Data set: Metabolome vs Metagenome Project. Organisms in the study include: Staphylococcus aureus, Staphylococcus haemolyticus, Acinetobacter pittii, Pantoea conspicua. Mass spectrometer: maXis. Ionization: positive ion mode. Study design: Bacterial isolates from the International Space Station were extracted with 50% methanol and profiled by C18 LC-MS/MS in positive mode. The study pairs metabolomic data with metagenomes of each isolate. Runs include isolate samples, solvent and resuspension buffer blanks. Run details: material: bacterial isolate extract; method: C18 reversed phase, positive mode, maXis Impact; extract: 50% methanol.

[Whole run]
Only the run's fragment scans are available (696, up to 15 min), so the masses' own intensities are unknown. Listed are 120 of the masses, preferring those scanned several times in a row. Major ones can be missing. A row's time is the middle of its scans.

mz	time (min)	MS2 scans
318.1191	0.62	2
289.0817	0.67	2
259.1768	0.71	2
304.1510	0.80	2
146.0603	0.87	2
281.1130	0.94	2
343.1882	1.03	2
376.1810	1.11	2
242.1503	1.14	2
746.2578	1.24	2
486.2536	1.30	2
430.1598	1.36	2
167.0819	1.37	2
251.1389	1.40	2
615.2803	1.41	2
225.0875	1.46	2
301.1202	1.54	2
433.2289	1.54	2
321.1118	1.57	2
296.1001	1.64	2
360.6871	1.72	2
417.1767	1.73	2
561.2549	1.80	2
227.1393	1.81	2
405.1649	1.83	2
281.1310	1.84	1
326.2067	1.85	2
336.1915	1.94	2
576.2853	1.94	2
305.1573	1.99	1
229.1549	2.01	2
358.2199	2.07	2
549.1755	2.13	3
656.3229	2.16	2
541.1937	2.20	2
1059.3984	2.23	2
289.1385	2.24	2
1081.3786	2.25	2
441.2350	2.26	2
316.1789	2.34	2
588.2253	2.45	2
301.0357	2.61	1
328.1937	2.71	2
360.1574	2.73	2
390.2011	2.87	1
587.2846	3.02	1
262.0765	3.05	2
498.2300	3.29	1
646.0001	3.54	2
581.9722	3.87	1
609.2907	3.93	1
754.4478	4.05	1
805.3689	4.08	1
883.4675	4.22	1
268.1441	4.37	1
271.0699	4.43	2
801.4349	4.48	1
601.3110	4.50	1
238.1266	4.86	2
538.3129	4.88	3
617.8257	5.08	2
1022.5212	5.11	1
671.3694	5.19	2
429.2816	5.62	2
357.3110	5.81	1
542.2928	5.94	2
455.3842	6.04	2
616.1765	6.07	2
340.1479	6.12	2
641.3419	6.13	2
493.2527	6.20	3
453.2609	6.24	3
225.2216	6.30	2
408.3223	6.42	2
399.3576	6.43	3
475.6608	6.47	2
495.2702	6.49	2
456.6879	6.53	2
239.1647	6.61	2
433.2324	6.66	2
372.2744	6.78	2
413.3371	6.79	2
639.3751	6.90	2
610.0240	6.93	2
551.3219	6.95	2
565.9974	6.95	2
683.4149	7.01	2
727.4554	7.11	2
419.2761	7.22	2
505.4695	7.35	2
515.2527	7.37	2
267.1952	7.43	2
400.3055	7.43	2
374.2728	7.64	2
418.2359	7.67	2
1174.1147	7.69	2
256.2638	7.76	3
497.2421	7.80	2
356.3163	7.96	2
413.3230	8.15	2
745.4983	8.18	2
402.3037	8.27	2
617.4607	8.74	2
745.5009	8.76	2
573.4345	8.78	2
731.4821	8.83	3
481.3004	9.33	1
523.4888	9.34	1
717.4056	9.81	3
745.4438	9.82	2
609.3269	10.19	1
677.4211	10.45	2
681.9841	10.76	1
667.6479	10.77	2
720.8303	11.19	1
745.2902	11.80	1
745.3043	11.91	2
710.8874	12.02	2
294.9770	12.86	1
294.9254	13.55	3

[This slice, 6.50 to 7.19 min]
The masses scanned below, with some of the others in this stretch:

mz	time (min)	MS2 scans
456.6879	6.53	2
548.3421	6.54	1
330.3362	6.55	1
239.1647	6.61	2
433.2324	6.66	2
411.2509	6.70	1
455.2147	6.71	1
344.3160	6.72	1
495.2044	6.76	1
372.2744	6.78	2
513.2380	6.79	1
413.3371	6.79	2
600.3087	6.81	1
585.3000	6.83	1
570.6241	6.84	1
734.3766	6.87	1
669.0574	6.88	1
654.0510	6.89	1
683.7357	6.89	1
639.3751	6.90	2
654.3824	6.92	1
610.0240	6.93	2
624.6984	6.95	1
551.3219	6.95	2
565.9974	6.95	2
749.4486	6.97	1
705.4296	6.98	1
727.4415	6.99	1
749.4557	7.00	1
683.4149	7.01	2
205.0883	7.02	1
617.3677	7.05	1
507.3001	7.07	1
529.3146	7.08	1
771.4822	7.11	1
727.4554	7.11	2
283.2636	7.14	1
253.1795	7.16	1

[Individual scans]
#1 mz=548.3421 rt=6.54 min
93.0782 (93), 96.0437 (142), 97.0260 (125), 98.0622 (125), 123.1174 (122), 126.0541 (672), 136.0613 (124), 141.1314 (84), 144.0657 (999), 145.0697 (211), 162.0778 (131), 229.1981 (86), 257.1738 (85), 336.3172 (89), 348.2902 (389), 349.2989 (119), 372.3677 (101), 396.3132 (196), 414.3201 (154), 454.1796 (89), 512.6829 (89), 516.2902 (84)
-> The ion is C27H50NO10+. Confidence 0.93.

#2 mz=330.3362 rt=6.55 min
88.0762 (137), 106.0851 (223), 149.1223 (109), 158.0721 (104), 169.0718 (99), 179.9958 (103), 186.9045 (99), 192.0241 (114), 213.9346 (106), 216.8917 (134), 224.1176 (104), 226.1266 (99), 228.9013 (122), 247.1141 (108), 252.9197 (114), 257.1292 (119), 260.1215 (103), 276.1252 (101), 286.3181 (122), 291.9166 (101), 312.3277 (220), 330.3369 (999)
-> Fragment formulas: 106.0851 C4H12NO2+, 88.0762 C4H10NO+. Best ion formula, uncertain: C20H44NO2+.

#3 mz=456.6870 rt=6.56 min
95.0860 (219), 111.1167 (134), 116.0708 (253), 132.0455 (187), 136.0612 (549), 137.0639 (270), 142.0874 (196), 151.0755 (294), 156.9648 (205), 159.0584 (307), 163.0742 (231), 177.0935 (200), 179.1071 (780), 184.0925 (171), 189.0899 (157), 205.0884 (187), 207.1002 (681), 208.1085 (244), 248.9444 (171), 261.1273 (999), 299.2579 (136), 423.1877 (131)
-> Small ions: 116.0708 C5H10NO2+, 111.1167 C8H15+, 95.0860 C7H11+.

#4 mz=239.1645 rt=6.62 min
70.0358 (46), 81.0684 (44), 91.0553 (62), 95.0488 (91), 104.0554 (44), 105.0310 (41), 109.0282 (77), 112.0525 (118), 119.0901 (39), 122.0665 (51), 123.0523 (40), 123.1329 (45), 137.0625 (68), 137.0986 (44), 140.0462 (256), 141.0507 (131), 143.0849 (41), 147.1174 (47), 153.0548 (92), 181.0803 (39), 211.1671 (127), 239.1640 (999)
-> Best ion formula, uncertain: C14H23O3+.

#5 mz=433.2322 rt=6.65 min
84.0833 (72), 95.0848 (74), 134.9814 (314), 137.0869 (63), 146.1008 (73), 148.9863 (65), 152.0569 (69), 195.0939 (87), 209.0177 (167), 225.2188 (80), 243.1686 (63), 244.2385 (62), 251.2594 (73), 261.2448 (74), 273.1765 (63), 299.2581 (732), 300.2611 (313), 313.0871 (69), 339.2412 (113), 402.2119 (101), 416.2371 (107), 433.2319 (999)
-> Ion C19H39NaO7P+, likely [M+Na]+ of C19H39O7P; structure open. This ion alone may not settle the call. Confidence 0.80.

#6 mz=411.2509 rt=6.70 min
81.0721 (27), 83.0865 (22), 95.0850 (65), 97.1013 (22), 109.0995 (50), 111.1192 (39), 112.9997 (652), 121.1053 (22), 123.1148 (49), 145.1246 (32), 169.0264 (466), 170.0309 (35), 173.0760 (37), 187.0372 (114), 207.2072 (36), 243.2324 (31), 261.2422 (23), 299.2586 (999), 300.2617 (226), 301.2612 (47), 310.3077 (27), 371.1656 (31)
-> Appears at about the same time as scan 5, and the two masses fit one molecule, C19H39O7P, as [M+Na]+ there and [M+H]+ here. That would make the ion C19H40O7P+.

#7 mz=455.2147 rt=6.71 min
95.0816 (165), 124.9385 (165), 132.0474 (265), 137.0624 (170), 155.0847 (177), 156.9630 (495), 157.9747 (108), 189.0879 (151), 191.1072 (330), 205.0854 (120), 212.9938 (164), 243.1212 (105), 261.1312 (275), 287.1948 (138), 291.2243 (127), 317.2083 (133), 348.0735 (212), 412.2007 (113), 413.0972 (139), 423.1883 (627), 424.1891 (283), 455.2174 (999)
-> Comes out with scan 5, and together they fit one molecule, C19H39O7P, as [M+Na]+ there and [M+2Na-H]+ here. From this scan alone: Mass differences fit CH4O to 423.1883. Small ions: 155.0847 C12H11+.

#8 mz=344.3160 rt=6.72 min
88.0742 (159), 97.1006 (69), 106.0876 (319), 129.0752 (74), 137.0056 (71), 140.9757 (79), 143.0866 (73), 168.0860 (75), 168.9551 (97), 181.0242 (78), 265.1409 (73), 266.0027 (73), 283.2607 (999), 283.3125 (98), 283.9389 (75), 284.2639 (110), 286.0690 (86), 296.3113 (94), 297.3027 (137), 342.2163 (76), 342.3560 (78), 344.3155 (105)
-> Best ion formula, uncertain: C20H42NO3+.

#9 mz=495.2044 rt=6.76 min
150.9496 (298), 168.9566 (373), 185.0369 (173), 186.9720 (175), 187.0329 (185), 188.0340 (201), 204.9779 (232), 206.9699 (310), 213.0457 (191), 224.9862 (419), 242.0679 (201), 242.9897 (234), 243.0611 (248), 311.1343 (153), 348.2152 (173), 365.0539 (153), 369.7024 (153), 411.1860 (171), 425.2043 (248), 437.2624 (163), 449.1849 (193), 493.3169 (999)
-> No annotation.

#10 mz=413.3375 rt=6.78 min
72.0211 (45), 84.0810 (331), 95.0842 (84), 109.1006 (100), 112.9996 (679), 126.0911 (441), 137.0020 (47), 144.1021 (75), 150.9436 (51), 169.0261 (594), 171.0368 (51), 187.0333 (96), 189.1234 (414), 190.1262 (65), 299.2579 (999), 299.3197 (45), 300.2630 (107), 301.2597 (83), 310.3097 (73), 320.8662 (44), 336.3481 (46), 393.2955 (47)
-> Ion C23H45N2O4+, likely [M+H]+ of C23H44N2O4; structure open. Confidence 0.74.
Chance of each structure for C23H44N2O4 [M+H]+:
CCCCCCCCCCCCCCC(=O)NCCCCC(NC(C)=O)C(=O)O (in silico): 0.06
5-oxo-2-(pentadecanoylamino)-5-(propylamino)pentanoic acid, CCCCCCCCCCCCCCC(=O)NC(CCC(=O)NCCC)C(=O)O: 0.06
CCCCCCCCCCCCCCC(=O)NC(CCCCNC(C)=O)C(=O)O (in silico): 0.05
not listed: 0.83

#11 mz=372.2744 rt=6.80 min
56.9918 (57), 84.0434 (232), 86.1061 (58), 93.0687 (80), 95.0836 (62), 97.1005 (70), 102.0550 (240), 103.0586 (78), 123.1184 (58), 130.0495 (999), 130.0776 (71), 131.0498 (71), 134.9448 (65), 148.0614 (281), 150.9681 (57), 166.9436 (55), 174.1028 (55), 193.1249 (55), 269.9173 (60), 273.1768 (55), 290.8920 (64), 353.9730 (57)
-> Assigned product ions: 130.0495 C5H8NO3+, 102.0550 C4H8NO2+, 84.0434 C4H6NO+. Ion C20H38NO5+, likely [M+H]+ of C20H37NO5; structure open. Confidence 0.81. Class: Carboxylic acids and derivatives.
Chance of each structure for C20H37NO5 [M+H]+:
2-(pentadecanoylamino)pentanedioic acid, CCCCCCCCCCCCCCC(=O)NC(CCC(=O)O)C(=O)O (in silico): 0.05
not listed: 0.95

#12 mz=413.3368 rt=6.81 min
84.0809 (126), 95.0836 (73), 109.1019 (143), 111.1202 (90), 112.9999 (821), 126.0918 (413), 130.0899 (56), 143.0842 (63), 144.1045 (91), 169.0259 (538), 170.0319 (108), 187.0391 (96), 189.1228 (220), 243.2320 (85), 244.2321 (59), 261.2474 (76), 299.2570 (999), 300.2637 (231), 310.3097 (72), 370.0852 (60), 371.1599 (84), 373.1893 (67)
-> Ion C23H45N2O4+, likely [M+H]+ of C23H44N2O4; structure open. Confidence 0.93. Class: Carboxylic acids and derivatives. This scan alone may not settle the call.
Chance of each structure for C23H44N2O4 [M+H]+:
CCCCCCCCCCCCCCC(=O)NCCCCC(NC(C)=O)C(=O)O (in silico): 0.12
not listed: 0.88

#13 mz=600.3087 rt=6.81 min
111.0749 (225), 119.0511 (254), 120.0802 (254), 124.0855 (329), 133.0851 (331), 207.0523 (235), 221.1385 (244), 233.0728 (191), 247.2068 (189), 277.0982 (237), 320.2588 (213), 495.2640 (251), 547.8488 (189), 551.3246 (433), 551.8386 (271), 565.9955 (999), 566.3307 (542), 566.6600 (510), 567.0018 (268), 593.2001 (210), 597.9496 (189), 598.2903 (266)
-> Small ions: 120.0802 C8H10N+.

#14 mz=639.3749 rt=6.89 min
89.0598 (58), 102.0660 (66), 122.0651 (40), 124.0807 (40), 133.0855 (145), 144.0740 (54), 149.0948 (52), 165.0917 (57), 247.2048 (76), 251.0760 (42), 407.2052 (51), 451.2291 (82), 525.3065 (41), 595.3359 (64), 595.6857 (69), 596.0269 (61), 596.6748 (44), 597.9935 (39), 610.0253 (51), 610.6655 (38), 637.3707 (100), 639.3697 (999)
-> Small ions: 165.0917 C10H13O2+, 89.0598 C4H9O2+.

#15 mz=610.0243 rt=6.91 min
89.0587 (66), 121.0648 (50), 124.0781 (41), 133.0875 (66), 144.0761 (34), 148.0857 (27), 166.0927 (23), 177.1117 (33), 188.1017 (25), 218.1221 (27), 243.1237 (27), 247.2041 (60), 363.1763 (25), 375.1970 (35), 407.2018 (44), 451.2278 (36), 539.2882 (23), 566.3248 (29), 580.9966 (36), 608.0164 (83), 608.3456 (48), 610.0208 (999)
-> Small ions: 144.0761 C5H10N3O2+, 89.0587 C4H9O2+.

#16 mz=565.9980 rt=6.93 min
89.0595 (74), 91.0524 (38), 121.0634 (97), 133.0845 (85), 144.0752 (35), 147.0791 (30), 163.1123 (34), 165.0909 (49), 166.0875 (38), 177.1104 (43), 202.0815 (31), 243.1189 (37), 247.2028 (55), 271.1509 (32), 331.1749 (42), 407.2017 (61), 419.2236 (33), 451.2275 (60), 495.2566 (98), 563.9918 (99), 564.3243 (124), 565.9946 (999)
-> Small ions: 163.1123 C11H15O+, 89.0595 C4H9O2+.

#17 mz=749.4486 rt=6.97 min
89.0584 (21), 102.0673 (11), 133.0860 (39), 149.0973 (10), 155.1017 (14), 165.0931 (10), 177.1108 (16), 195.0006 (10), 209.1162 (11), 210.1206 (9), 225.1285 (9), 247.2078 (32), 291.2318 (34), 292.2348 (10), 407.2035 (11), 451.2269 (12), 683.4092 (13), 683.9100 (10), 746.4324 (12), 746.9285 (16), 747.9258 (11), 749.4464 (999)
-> Small ions: 133.0860 C6H13O3+.

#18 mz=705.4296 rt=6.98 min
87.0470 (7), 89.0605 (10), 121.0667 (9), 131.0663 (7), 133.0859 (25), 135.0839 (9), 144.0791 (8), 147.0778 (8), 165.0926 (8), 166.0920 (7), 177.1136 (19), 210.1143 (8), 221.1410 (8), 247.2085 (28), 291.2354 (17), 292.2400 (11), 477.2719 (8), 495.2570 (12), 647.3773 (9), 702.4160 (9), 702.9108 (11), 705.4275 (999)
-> Small ions: 89.0605 C4H9O2+.

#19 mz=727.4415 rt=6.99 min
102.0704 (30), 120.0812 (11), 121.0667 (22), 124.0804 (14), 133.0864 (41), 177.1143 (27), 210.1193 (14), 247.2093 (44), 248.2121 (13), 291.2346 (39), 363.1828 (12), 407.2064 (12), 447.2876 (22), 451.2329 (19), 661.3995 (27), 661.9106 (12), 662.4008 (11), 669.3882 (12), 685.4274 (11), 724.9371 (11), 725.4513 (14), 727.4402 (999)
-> Mass differences fit C2H2O to 685.4274. Small ions: 133.0864 C6H13O3+, 120.0812 C8H10N+.

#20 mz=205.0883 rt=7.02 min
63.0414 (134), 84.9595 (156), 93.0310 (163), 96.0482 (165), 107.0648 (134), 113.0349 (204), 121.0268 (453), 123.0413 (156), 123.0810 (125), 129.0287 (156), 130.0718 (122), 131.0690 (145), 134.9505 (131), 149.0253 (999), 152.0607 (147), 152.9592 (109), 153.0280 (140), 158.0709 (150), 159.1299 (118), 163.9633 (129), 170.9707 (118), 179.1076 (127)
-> Mass differences fit C4H8 to 149.0253. Small ions: 123.0810 C8H11O+.

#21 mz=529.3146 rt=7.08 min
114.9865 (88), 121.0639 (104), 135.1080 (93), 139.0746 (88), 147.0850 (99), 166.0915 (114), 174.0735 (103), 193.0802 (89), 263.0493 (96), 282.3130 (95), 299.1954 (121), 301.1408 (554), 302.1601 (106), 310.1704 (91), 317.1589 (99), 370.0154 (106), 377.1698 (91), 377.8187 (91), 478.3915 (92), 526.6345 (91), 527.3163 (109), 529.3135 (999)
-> Unknown.

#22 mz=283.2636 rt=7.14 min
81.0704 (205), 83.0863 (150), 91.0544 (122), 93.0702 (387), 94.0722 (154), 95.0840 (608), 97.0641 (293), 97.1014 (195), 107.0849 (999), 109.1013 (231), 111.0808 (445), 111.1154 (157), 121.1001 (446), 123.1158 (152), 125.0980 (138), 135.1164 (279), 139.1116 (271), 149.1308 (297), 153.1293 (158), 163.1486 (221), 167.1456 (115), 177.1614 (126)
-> Ion C18H35O2+, likely [M+H]+ of C18H34O2; structure open. Confidence 0.83.

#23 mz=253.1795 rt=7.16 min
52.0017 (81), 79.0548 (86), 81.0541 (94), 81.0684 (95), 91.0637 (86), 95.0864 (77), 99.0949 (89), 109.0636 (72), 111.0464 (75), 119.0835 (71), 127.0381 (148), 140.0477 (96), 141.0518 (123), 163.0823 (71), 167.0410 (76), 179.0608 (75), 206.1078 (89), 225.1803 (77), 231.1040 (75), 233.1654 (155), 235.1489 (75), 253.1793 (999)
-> Best ion formula, uncertain: C15H25O3+.

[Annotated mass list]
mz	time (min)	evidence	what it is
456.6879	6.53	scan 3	unknown
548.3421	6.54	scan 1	C27H50NO10+
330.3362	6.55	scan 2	tentatively C20H44NO2+
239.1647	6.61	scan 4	tentatively C14H23O3+
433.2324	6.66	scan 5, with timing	probably [M+Na]+ of the molecule that gives 411.2509 (C19H39O7P)
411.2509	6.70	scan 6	probably C19H39O7P [M+H]+
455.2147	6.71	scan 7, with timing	probably [M+2Na-H]+ of the molecule that gives 411.2509 (C19H39O7P)
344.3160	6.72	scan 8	tentatively C20H42NO3+
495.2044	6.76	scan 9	unknown
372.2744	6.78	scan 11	probably C20H37NO5 [M+H]+
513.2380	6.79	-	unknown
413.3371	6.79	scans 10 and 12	probably C23H44N2O4 [M+H]+
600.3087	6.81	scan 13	unknown
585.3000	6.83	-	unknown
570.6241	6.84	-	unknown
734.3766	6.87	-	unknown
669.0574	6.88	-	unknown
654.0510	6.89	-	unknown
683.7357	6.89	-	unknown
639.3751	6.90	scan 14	unknown
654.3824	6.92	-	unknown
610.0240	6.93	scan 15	unknown
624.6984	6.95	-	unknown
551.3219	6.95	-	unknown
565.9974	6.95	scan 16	unknown
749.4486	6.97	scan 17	unknown
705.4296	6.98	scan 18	unknown
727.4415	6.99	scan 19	unknown
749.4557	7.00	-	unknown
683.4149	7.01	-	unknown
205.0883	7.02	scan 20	unknown
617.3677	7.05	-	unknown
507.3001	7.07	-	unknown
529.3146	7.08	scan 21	unknown
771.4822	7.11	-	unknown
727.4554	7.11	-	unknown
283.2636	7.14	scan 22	probably C18H34O2 [M+H]+
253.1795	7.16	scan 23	tentatively C15H25O3+

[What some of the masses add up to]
- At 6.70 min, 3 masses probably come from one molecule, C19H39O7P: 411.2509 [M+H]+, 433.2324 [M+Na]+ and 455.2147 [M+2Na-H]+.